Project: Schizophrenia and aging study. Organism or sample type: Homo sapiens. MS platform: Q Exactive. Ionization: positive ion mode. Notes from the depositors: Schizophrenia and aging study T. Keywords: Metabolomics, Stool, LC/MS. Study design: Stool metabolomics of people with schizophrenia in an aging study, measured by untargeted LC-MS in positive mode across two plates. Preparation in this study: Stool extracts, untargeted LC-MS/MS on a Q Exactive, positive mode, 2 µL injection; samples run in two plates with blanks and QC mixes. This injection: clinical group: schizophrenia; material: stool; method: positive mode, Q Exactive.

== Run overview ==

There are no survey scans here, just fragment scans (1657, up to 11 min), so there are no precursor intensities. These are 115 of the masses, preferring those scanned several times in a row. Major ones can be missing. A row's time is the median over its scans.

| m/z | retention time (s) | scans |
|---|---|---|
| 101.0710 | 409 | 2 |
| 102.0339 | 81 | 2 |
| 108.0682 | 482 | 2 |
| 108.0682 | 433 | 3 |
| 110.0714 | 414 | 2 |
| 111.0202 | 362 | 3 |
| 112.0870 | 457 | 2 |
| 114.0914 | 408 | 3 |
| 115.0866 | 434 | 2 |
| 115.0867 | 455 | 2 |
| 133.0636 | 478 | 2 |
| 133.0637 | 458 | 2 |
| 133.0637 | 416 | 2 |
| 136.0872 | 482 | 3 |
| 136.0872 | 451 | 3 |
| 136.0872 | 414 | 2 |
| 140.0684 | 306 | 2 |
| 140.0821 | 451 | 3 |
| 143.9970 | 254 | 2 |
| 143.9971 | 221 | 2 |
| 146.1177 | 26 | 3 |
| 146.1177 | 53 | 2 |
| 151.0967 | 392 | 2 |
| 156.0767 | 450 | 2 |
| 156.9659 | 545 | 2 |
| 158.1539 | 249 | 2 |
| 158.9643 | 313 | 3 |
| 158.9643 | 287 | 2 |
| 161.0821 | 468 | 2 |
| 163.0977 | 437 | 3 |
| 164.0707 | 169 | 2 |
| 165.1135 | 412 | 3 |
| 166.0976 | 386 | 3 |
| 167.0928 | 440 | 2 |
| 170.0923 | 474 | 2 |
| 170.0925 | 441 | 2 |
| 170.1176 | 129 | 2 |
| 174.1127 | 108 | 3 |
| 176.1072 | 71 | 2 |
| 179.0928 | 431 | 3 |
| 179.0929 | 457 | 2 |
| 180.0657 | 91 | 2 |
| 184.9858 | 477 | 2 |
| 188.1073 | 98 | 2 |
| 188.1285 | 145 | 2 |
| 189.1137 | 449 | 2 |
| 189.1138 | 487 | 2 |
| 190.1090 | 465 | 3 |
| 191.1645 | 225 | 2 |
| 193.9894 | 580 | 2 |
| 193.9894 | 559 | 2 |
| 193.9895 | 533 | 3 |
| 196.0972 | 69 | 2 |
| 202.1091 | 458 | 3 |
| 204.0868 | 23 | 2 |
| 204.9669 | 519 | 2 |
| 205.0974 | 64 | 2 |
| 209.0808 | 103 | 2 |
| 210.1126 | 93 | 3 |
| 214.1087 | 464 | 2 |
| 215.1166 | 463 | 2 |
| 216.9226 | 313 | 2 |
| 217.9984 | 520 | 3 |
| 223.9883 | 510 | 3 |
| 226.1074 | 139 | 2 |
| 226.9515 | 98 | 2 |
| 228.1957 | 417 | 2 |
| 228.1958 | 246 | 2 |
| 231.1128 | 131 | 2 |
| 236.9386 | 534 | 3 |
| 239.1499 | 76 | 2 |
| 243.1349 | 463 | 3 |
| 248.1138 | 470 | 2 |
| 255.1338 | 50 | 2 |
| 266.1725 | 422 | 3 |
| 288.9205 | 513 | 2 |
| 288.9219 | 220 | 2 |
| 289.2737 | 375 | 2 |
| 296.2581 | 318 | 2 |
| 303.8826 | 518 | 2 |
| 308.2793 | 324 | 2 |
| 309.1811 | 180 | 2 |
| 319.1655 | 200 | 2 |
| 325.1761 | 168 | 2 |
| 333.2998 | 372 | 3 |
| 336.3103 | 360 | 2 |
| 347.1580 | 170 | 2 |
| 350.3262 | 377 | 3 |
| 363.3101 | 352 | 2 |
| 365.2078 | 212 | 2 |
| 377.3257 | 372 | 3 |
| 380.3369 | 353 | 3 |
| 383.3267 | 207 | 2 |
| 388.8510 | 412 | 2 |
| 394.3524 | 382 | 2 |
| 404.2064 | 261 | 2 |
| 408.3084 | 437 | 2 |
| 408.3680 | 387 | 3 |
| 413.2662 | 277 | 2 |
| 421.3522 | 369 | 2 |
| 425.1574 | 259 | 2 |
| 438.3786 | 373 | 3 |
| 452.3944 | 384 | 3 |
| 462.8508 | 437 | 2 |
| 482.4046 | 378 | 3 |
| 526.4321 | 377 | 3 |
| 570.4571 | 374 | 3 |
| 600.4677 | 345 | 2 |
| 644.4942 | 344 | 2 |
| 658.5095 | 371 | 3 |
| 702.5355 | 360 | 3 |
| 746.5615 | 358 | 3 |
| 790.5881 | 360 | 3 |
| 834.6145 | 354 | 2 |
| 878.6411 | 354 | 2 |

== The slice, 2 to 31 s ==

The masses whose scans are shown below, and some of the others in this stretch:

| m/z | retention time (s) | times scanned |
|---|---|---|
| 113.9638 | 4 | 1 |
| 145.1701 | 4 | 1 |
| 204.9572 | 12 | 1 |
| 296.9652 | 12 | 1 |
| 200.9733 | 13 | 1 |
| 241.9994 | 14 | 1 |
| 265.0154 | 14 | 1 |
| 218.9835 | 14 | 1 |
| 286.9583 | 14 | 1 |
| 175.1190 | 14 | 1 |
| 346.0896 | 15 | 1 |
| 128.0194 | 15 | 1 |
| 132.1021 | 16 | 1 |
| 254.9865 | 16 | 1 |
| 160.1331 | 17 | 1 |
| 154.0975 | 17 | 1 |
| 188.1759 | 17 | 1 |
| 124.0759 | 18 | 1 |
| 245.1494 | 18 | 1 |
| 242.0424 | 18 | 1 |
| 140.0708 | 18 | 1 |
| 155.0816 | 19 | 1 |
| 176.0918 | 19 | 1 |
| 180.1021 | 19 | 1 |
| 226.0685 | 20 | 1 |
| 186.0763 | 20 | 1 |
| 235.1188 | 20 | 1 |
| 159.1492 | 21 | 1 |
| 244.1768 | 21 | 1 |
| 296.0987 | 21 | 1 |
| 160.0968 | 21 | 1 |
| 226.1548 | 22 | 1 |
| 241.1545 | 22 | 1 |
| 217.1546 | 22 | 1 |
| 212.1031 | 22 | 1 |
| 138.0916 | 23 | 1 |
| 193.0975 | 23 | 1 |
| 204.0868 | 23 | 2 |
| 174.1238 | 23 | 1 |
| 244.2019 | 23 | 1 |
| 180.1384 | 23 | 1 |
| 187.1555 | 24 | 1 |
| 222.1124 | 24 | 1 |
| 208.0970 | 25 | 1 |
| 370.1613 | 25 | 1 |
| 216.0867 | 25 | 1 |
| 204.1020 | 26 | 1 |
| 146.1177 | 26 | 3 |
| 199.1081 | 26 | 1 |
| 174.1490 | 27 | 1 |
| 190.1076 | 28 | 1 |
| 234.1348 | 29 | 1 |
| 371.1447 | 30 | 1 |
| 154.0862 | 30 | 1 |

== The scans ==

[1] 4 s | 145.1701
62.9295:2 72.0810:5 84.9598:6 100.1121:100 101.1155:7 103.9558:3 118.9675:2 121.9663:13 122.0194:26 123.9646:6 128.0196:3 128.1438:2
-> Likely formula C8H20N2 ([M+H]+, ion C8H21N2+).
Annotated peaks: 100.1121: C6H14N+ (C2H7N lost); 72.0810: C4H10N+ (C4H11N lost)
Candidates for C8H20N2 [M+H]+, with the chance of each: N,N'-diethylbutane-1,4-diamine, CCNCCCCNCC, p=0.17; not listed, p=0.83

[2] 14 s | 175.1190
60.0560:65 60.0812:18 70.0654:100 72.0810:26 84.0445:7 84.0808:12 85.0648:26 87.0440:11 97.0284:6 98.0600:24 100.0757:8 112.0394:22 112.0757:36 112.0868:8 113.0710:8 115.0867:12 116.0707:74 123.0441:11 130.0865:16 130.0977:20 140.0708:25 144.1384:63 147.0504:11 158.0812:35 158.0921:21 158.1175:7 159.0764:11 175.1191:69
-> The ion is C6H15N4O2+.
Annotated peaks: 175.1191: C6H15N4O2+ (precursor); 158.0921: C6H12N3O2+ (NH3 lost); 130.0977: C5H12N3O+ (CH3NO lost); 116.0707: C5H10NO2+ (CH5N3 lost); 115.0867: C5H11N2O+ (CH4N2O lost); 113.0710: C5H9N2O+ (CH6N2O lost); 112.0868: C5H10N3+ (CH5NO2 lost); 100.0757: C5H10NO+ (CH5N3O lost); 98.0600: C5H8NO+ (CH7N3O lost); 87.0440: C4H7O2+ (C2H8N4 lost); 84.0808: C5H10N+ (CH5N3O2 lost); 84.0445: C4H6NO+ (C2H9N3O lost); 72.0810: C4H10N+; 70.0654: C4H8N+; 60.0812: C3H10N+

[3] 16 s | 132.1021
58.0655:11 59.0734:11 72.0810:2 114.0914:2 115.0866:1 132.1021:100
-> Likely formula C6H13NO2 ([M+H]+, ion C6H14NO2+).
Annotated peaks: 132.1021: C6H14NO2+ (precursor); 114.0914: C6H12NO+ (H2O lost); 72.0810: C4H10N+ (C2H4O2 lost); 58.0655: C3H8N+ (C3H6O2 lost)

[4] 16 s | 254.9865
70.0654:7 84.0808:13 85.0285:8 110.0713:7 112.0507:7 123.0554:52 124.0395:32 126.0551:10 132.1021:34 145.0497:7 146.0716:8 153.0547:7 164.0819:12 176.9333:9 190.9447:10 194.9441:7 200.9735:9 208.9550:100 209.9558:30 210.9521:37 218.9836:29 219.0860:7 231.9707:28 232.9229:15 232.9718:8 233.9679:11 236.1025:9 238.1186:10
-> No formula scored well. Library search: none.

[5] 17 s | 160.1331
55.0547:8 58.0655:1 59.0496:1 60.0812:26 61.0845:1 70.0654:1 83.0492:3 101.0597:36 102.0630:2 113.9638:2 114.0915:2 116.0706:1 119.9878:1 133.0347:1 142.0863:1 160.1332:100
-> The ion is C8H18NO2+.
Annotated peaks: 160.1332: C8H18NO2+ (precursor); 114.0915: C6H12NO+ (C2H6O lost); 101.0597: C5H9O2+ (C3H9N lost); 83.0492: C5H7O+; 60.0812: C3H10N+; 55.0547: C4H7+

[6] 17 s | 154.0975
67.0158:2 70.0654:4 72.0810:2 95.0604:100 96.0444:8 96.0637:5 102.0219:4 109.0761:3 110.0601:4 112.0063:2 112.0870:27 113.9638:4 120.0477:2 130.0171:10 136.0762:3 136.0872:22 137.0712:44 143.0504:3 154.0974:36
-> Best structure, with high confidence: N-Acetylhistamine, CC(=O)NCCc1c[nH]cn1 (C7H11N3O, [M+H]+).
Annotated peaks: 154.0974: C7H12N3O+ (precursor); 137.0712: C7H9N2O+ (NH3 lost); 136.0872: C7H10N3+ (H2O lost); 112.0870: C5H10N3+ (C2H2O lost); 110.0601: C6H8NO+ (CH4N2 lost); 96.0444: C5H6NO+ (C2H6N2 lost); 95.0604: C5H7N2+ (C2H5NO lost)
Candidates for C7H11N3O [M+H]+, with the chance of each: N-Acetylhistamine, CC(=O)NCCc1c[nH]cn1, p=0.90; not listed, p=0.10

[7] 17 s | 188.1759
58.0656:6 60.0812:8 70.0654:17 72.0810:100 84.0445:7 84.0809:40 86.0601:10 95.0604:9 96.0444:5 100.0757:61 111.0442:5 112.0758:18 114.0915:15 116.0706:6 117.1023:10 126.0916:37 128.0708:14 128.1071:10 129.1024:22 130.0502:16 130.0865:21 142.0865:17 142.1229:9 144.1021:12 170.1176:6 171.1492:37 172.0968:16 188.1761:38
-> Neutral formula C9H21N3O ([M+H]+); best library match N1-Acetylspermidine, SMILES CC(=O)NCCCNCCCCN.
Annotated peaks: 188.1761: C9H22N3O+ (precursor); 171.1492: C9H19N2O+ (NH3 lost); 142.1229: C8H16NO+ (CH6N2 lost); 129.1024: C6H13N2O+ (C3H9N lost); 117.1023: C5H13N2O+ (C4H9N lost); 114.0915: C6H12NO+ (C3H10N2 lost); 100.0757: C5H10NO+ (C4H12N2 lost); 84.0809: C5H10N+; 84.0445: C4H6NO+; 72.0810: C4H10N+; 70.0654: C4H8N+; 60.0812: C3H10N+; 58.0656: C3H8N+

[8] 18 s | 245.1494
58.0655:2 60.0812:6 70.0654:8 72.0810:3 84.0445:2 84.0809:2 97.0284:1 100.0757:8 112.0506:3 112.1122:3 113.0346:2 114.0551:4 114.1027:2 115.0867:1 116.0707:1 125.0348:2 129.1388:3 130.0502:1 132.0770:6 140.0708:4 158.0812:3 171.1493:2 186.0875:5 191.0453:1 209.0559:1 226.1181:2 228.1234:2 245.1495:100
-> The ion is C11H21N2O4+.
Annotated peaks: 245.1495: C11H21N2O4+ (precursor); 228.1234: C11H18NO4+ (NH3 lost); 171.1493: C9H19N2O+ (C2H2O3 lost); 158.0812: C7H12NO3+ (C4H9NO lost); 140.0708: C7H10NO2+; 130.0502: C5H8NO3+; 129.1388: C7H17N2+; 125.0348: C5H5N2O2+; 116.0707: C5H10NO2+; 115.0867: C5H11N2O+; 114.0551: C5H8NO2+; 113.0346: C4H5N2O2+; 112.1122: C7H14N+; 100.0757: C5H10NO+; 97.0284: C5H5O2+; 84.0809: C5H10N+; 84.0445: C4H6NO+; 72.0810: C4H10N+; 70.0654: C4H8N+; 60.0812: C3H10N+; 58.0655: C3H8N+

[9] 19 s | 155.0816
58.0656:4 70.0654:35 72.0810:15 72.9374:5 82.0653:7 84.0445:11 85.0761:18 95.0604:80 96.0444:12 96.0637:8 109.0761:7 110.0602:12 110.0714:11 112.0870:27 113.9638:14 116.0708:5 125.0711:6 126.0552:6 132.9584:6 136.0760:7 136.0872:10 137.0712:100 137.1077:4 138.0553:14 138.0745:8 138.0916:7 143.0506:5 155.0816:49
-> The ion is C7H11N2O2+.
Annotated peaks: 155.0816: C7H11N2O2+ (precursor); 138.0553: C7H8NO2+ (NH3 lost); 137.0712: C7H9N2O+ (H2O lost); 126.0552: C6H8NO2+ (CH3N lost); 125.0711: C6H9N2O+ (CH2O lost); 116.0708: C5H10NO2+ (C2HN lost); 110.0602: C6H8NO+ (CH3NO lost); 109.0761: C6H9N2+ (CH2O2 lost); 96.0444: C5H6NO+ (C2H5NO lost); 95.0604: C5H7N2+ (C2H4O2 lost); 85.0761: C4H9N2+ (C3H2O2 lost); 84.0445: C4H6NO+ (C3H5NO lost); 82.0653: C5H8N+ (C2H3NO2 lost); 72.0810: C4H10N+ (C3HNO2 lost); 70.0654: C4H8N+ (C3H3NO2 lost); 58.0656: C3H8N+ (C4H3NO2 lost)

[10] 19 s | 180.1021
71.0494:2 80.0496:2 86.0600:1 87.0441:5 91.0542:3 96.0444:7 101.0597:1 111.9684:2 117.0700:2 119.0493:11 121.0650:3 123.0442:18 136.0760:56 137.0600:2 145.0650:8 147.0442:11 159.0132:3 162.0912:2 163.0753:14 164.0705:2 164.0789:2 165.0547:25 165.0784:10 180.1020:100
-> The ion is C10H14NO2+.
Annotated peaks: 180.1020: C10H14NO2+ (precursor); 165.0784: C9H11NO2+•; 163.0753: C10H11O2+ (NH3 lost); 145.0650: C10H9O+ (H2O + NH3 lost); 136.0760: C8H10NO+ (C2H4O lost); 123.0442: C7H7O2+ (C3H7N lost); 121.0650: C8H9O+ (C2H5NO lost); 119.0493: C8H7O+ (C2H7NO lost); 96.0444: C5H6NO+ (C5H8O lost); 91.0542: C7H7+ (C3H7NO2 lost); 87.0441: C4H7O2+ (C6H7N lost); 80.0496: C5H6N+
Candidates for C10H14NO2 [M]+, with the chance of each: carboxybutylpyridinium, O=C(O)CCCC[n+]1ccccc1, p=0.18; not listed, p=0.82

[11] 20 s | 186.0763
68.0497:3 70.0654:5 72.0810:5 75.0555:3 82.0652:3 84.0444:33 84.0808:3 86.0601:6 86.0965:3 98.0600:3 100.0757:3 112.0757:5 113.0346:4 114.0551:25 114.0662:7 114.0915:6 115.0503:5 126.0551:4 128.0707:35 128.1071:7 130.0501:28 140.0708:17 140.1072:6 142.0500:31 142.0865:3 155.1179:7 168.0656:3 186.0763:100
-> Tentative composition C8H12NO4+.
Annotated peaks: 186.0763: C8H12NO4+ (precursor); 168.0656: C8H10NO3+ (H2O lost); 142.0865: C7H12NO2+ (CO2 lost); 142.0500: C6H8NO3+ (C2H4O lost); 140.0708: C7H10NO2+ (CH2O2 lost); 130.0501: C5H8NO3+ (C3H4O lost); 128.0707: C6H10NO2+ (C2H2O2 lost); 126.0551: C6H8NO2+ (C2H4O2 lost); 114.0915: C6H12NO+ (C2O3 lost); 114.0551: C5H8NO2+ (C3H4O2 lost); 112.0757: C6H10NO+ (C2H2O3 lost); 100.0757: C5H10NO+ (C3H2O3 lost); 98.0600: C5H8NO+ (C3H4O3 lost); 86.0965: C5H12N+ (C3O4 lost); 86.0601: C4H8NO+; 84.0808: C5H10N+; 84.0444: C4H6NO+; 82.0652: C5H8N+; 72.0810: C4H10N+; 70.0654: C4H8N+; 68.0497: C4H6N+

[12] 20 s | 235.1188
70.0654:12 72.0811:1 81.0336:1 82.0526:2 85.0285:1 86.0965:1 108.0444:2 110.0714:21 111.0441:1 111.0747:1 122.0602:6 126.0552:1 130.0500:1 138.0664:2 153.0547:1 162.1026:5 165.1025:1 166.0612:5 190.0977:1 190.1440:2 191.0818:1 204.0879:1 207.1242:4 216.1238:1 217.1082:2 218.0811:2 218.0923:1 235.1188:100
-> The ion is C11H15N4O2+.
Annotated peaks: 235.1188: C11H15N4O2+ (precursor); 217.1082: C11H13N4O+ (H2O lost); 207.1242: C10H15N4O+ (CO lost); 191.0818: C10H11N2O2+ (CH4N2 lost); 190.0977: C10H12N3O+ (CH3NO lost); 166.0612: C7H8N3O2+ (C4H7N lost); 165.1025: C9H13N2O+ (C2H2N2O lost); 162.1026: C9H12N3+ (C2H3NO2 lost); 138.0664: C6H8N3O+ (C5H7NO lost); 126.0552: C6H8NO2+; 122.0602: C7H8NO+; 111.0441: C6H7O2+; 110.0714: C5H8N3+; 108.0444: C6H6NO+; 85.0285: C4H5O2+; 81.0336: C5H5O+; 72.0811: C4H10N+; 70.0654: C4H8N+

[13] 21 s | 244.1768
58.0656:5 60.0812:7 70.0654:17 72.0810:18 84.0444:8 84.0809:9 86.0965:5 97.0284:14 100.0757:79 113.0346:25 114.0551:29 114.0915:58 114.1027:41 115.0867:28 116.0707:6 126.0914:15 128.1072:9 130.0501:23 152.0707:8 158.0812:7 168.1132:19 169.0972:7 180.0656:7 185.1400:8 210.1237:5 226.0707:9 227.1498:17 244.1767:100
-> Tentative composition C10H22N5O2+.
Annotated peaks: 244.1767: C10H22N5O2+ (precursor); 227.1498: C10H19N4O2+ (NH3 lost); 185.1400: C8H17N4O+ (C2H5NO lost); 169.0972: C8H13N2O2+ (C2H9N3 lost); 168.1132: C8H14N3O+ (C2H8N2O lost); 128.1072: C7H14NO+; 126.0914: C7H12NO+; 116.0707: C5H10NO2+; 115.0867: C5H11N2O+; 114.1027: C5H12N3+; 114.0915: C6H12NO+; 114.0551: C5H8NO2+; 113.0346: C4H5N2O2+; 100.0757: C5H10NO+; 97.0284: C5H5O2+; 86.0965: C5H12N+; 84.0809: C5H10N+; 84.0444: C4H6NO+; 72.0810: C4H10N+; 70.0654: C4H8N+; 60.0812: C3H10N+; 58.0656: C3H8N+

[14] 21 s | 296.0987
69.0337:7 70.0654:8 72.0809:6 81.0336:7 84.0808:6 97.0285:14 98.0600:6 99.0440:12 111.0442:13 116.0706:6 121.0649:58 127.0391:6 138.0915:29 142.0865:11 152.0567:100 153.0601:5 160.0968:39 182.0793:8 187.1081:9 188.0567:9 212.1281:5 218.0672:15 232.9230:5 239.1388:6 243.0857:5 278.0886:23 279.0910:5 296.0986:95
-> Tentative composition C11H14N5O5+.
Annotated peaks: 296.0986: C11H14N5O5+ (precursor); 278.0886: C11H12N5O4+ (H2O lost); 218.0672: C9H8N5O2+ (C2H6O3 lost); 188.0567: C8H6N5O+; 152.0567: C5H6N5O+; 142.0865: C7H12NO2+; 138.0915: C8H12NO+; 127.0391: C6H7O3+; 121.0649: C8H9O+; 116.0706: C5H10NO2+; 111.0442: C6H7O2+; 99.0440: C5H7O2+; 98.0600: C5H8NO+; 97.0285: C5H5O2+; 84.0808: C5H10N+; 81.0336: C5H5O+; 72.0809: C4H10N+; 70.0654: C4H8N+; 69.0337: C4H5O+
Candidates for C11H13N5O5 [M+H]+, with the chance of each: Nc1nc2c(ncn2C2OC3(CO)COC2C3O)c(=O)[nH]1, p=0.07; Nc1ncnc2c1nc1n2C2(CO1)OC(CO)C(O)C2O, p=0.03; not listed, p=0.90

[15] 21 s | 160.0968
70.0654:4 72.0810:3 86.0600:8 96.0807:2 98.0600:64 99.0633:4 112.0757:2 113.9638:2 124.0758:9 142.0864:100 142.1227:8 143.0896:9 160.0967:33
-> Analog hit: N-methyldeoxynojirimycin | CN1CC(O)C(O)C(O)C1CO | [M+H]+ | delta -18.0106 | -H2O. Ion formula C7H14NO3+. The link is tentative.
Annotated peaks: 160.0967: C7H14NO3+ (precursor); 142.0864: C7H12NO2+ (H2O lost); 124.0758: C7H10NO+ (2 H2O lost); 112.0757: C6H10NO+ (CH4O2 lost); 98.0600: C5H8NO+ (C2H6O2 lost); 96.0807: C6H10N+ (CH2O2 + H2O lost); 86.0600: C4H8NO+ (C3H6O2 lost); 72.0810: C4H10N+ (C3H4O3 lost); 70.0654: C4H8N+ (C3H6O3 lost)

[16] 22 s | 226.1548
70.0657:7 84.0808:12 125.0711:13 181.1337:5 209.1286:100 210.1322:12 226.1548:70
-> Likely formula C11H19N3O2 ([M+H]+, ion C11H20N3O2+).
Annotated peaks: 226.1548: C11H20N3O2+ (precursor); 209.1286: C11H17N2O2+ (NH3 lost); 181.1337: C10H17N2O+ (CH3NO lost); 125.0711: C6H9N2O+; 84.0808: C5H10N+; 70.0657: C4H8N+
Candidates for C11H19N3O2 [M+H]+, with the chance of each: NCCCCC1NC(=O)C2CCCN2C1=O, p=0.40; not listed, p=0.60

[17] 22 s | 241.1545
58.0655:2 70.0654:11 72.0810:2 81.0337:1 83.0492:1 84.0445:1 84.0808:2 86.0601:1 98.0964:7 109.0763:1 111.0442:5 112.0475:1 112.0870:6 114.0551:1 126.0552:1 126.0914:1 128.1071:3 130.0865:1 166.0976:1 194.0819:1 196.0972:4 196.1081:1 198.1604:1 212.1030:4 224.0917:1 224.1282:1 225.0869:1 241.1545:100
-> The ion is C12H21N2O3+.
Annotated peaks: 241.1545: C12H21N2O3+ (precursor); 224.1282: C12H18NO3+ (NH3 lost); 196.0972: C10H14NO3+ (C2H7N lost); 130.0865: C6H12NO2+; 128.1071: C7H14NO+; 126.0914: C7H12NO+; 126.0552: C6H8NO2+; 114.0551: C5H8NO2+; 111.0442: C6H7O2+; 109.0763: C6H9N2+; 98.0964: C6H12N+; 86.0601: C4H8NO+; 84.0808: C5H10N+; 84.0445: C4H6NO+; 83.0492: C5H7O+; 81.0337: C5H5O+; 72.0810: C4H10N+; 70.0654: C4H8N+; 58.0655: C3H8N+

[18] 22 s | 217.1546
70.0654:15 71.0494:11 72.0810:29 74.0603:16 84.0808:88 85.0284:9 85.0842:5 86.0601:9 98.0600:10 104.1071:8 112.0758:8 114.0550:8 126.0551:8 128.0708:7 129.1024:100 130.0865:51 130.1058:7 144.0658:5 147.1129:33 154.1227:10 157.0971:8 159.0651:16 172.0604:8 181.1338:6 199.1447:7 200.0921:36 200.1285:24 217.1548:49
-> Likely formula C10H20N2O3 ([M+H]+, ion C10H21N2O3+).
Annotated peaks: 217.1548: C10H21N2O3+ (precursor); 200.1285: C10H18NO3+ (NH3 lost); 199.1447: C10H19N2O2+ (H2O lost); 181.1338: C10H17N2O+ (2 H2O lost); 157.0971: C7H13N2O2+ (C3H8O lost); 154.1227: C9H16NO+ (CH5NO2 lost); 147.1129: C6H15N2O2+ (C4H6O lost); 144.0658: C6H10NO3+ (C4H11N lost); 130.0865: C6H12NO2+ (C4H9NO lost); 129.1024: C6H13N2O+ (C4H8O2 lost); 128.0708: C6H10NO2+ (C4H11NO lost); 114.0550: C5H8NO2+; 112.0758: C6H10NO+; 104.1071: C5H14NO+; 98.0600: C5H8NO+; 86.0601: C4H8NO+; 85.0284: C4H5O2+; 84.0808: C5H10N+; 74.0603: C3H8NO+; 72.0810: C4H10N+; 71.0494: C4H7O+; 70.0654: C4H8N+

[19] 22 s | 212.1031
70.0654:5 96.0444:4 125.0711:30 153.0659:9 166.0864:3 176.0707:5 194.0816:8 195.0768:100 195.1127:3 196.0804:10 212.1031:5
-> The ion is C9H14N3O3+. Class: Carboxylic acids and derivatives.
Annotated peaks: 212.1031: C9H14N3O3+ (precursor); 195.0768: C9H11N2O3+ (NH3 lost); 153.0659: C7H9N2O2+ (C2H5NO lost); 125.0711: C6H9N2O+ (C3H5NO2 lost); 70.0654: C4H8N+

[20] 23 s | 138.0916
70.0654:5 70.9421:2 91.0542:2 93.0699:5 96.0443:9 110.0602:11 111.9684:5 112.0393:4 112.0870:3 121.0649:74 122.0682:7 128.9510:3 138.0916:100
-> Likely formula C8H11NO ([M+H]+, ion C8H12NO+).
Annotated peaks: 138.0916: C8H12NO+ (precursor); 121.0649: C8H9O+ (NH3 lost); 110.0602: C6H8NO+ (C2H4 lost); 96.0443: C5H6NO+ (C3H6 lost); 93.0699: C7H9+ (CH3NO lost); 70.0654: C4H8N+ (C4H4O lost)
Candidates for C8H11NO [M+H]+, with the chance of each: Tyramine, NCCc1ccc(O)cc1, p=0.22; 4-(1-Aminoethyl)phenol, CC(N)c1ccc(O)cc1, p=0.04; m-Tyramine, NCCc1cccc(O)c1, p=0.03; not listed, p=0.71

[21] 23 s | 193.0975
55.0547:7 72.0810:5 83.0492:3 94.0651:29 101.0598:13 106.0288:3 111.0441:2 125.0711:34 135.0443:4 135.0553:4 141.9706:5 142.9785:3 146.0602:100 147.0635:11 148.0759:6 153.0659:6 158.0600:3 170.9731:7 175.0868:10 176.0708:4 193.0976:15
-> The ion is C10H13N2O2+.
Annotated peaks: 193.0976: C10H13N2O2+ (precursor); 175.0868: C10H11N2O+ (H2O lost); 153.0659: C7H9N2O2+ (C3H4 lost); 148.0759: C9H10NO+ (CH3NO lost); 146.0602: C9H8NO+ (CH5NO lost); 135.0443: C8H7O2+ (C2H6N2 lost); 125.0711: C6H9N2O+ (C4H4O lost); 101.0598: C5H9O2+ (C5H4N2 lost); 94.0651: C6H8N+ (C4H5NO2 lost); 72.0810: C4H10N+; 55.0547: C4H7+

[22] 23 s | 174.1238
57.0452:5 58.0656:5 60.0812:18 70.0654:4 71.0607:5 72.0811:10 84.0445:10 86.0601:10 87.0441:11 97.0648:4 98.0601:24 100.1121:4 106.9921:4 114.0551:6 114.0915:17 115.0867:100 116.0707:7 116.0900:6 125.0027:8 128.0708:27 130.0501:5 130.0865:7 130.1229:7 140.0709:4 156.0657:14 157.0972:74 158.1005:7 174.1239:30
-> Likely formula C7H15N3O2 ([M+H]+, ion C7H16N3O2+).
Annotated peaks: 174.1239: C7H16N3O2+ (precursor); 157.0972: C7H13N2O2+ (NH3 lost); 130.0865: C6H12NO2+ (CH4N2 lost); 128.0708: C6H10NO2+ (CH6N2 lost); 116.0707: C5H10NO2+ (C2H6N2 lost); 115.0867: C5H11N2O+ (C2H5NO lost); 114.0915: C6H12NO+ (CH4N2O lost); 114.0551: C5H8NO2+ (C2H8N2 lost); 100.1121: C6H14N+ (CH2N2O2 lost); 98.0601: C5H8NO+ (C2H8N2O lost); 97.0648: C6H9O+ (CH7N3O lost); 87.0441: C4H7O2+ (C3H9N3 lost); 86.0601: C4H8NO+ (C3H8N2O lost); 84.0445: C4H6NO+ (C3H10N2O lost); 72.0811: C4H10N+; 71.0607: C3H7N2+; 70.0654: C4H8N+; 60.0812: C3H10N+; 58.0656: C3H8N+; 57.0452: C2H5N2+

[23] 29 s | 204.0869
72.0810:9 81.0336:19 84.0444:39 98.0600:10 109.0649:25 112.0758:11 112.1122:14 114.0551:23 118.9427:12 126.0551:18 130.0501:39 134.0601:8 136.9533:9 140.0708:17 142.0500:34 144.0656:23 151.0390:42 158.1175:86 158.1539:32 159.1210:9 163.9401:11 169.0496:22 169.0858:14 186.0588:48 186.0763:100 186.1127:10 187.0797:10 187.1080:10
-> The ion is C8H14NO5+.
Annotated peaks: 186.0763: C8H12NO4+ (H2O lost); 169.0496: C8H9O4+ (H2O + NH3 lost); 151.0390: C8H7O3+ (2 H2O + NH3 lost); 144.0656: C6H10NO3+ (C2H4O2 lost); 142.0500: C6H8NO3+ (C2H6O2 lost); 140.0708: C7H10NO2+ (CH2O2 + H2O lost); 130.0501: C5H8NO3+ (C3H6O2 lost); 126.0551: C6H8NO2+ (C2H6O3 lost); 114.0551: C5H8NO2+ (C3H6O3 lost); 112.0758: C6H10NO+ (C2H4O4 lost); 109.0649: C7H9O+ (CH5NO4 lost); 98.0600: C5H8NO+; 84.0444: C4H6NO+; 81.0336: C5H5O+; 72.0810: C4H10N+

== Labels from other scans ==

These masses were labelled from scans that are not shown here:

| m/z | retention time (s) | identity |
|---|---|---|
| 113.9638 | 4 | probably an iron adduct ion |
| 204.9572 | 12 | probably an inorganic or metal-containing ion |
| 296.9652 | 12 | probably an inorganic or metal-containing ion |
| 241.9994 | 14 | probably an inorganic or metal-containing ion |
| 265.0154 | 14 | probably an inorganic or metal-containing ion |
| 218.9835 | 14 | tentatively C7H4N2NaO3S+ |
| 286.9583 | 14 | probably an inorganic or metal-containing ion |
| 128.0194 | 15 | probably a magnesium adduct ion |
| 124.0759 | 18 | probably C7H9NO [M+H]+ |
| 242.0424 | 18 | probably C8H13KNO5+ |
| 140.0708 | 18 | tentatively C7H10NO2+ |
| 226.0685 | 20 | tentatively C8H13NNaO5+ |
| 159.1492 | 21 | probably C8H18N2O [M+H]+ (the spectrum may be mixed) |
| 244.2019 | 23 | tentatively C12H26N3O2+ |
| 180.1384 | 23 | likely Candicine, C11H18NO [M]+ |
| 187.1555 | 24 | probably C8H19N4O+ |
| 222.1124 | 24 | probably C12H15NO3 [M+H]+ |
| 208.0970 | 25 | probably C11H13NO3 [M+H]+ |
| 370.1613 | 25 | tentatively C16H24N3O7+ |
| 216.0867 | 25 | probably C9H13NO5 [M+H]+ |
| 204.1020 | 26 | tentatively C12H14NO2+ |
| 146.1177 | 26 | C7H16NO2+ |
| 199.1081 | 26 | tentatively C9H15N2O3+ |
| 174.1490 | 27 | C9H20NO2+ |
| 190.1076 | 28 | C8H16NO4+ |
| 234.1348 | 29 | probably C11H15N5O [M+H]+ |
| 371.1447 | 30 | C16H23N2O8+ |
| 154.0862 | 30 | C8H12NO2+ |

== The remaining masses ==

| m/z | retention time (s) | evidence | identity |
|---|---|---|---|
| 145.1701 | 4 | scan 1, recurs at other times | probably C8H20N2 [M+H]+ (perhaps background, or a peak's tail) |
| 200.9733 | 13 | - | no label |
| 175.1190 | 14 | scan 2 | C6H15N4O2+ |
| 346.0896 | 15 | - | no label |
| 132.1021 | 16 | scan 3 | probably C6H13NO2 [M+H]+ |
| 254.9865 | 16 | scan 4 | no label |
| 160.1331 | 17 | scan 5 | C8H18NO2+ |
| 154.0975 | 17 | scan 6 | N-Acetylhistamine, C7H11N3O [M+H]+ |
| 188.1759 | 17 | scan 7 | putatively N1-Acetylspermidine, C9H21N3O [M+H]+ |
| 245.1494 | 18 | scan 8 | C11H21N2O4+ |
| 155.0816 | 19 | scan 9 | C7H11N2O2+ |
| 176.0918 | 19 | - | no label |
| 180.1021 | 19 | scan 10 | C10H14NO2+ |
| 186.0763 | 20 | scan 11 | tentatively C8H12NO4+ |
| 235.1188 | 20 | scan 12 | C11H15N4O2+ |
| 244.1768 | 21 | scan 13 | tentatively C10H22N5O2+ |
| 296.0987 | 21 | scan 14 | tentatively C11H14N5O5+ |
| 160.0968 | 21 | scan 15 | C7H14NO3+ |
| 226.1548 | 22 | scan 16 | probably C11H19N3O2 [M+H]+ |
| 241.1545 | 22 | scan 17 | C12H21N2O3+ |
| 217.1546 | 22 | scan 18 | probably C10H20N2O3 [M+H]+ |
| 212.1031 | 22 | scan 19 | C9H14N3O3+ |
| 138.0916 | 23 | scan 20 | probably C8H11NO [M+H]+ |
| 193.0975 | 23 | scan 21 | C10H13N2O2+ |
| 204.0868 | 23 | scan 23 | C8H14NO5+ |
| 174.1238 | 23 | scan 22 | probably C7H15N3O2 [M+H]+ |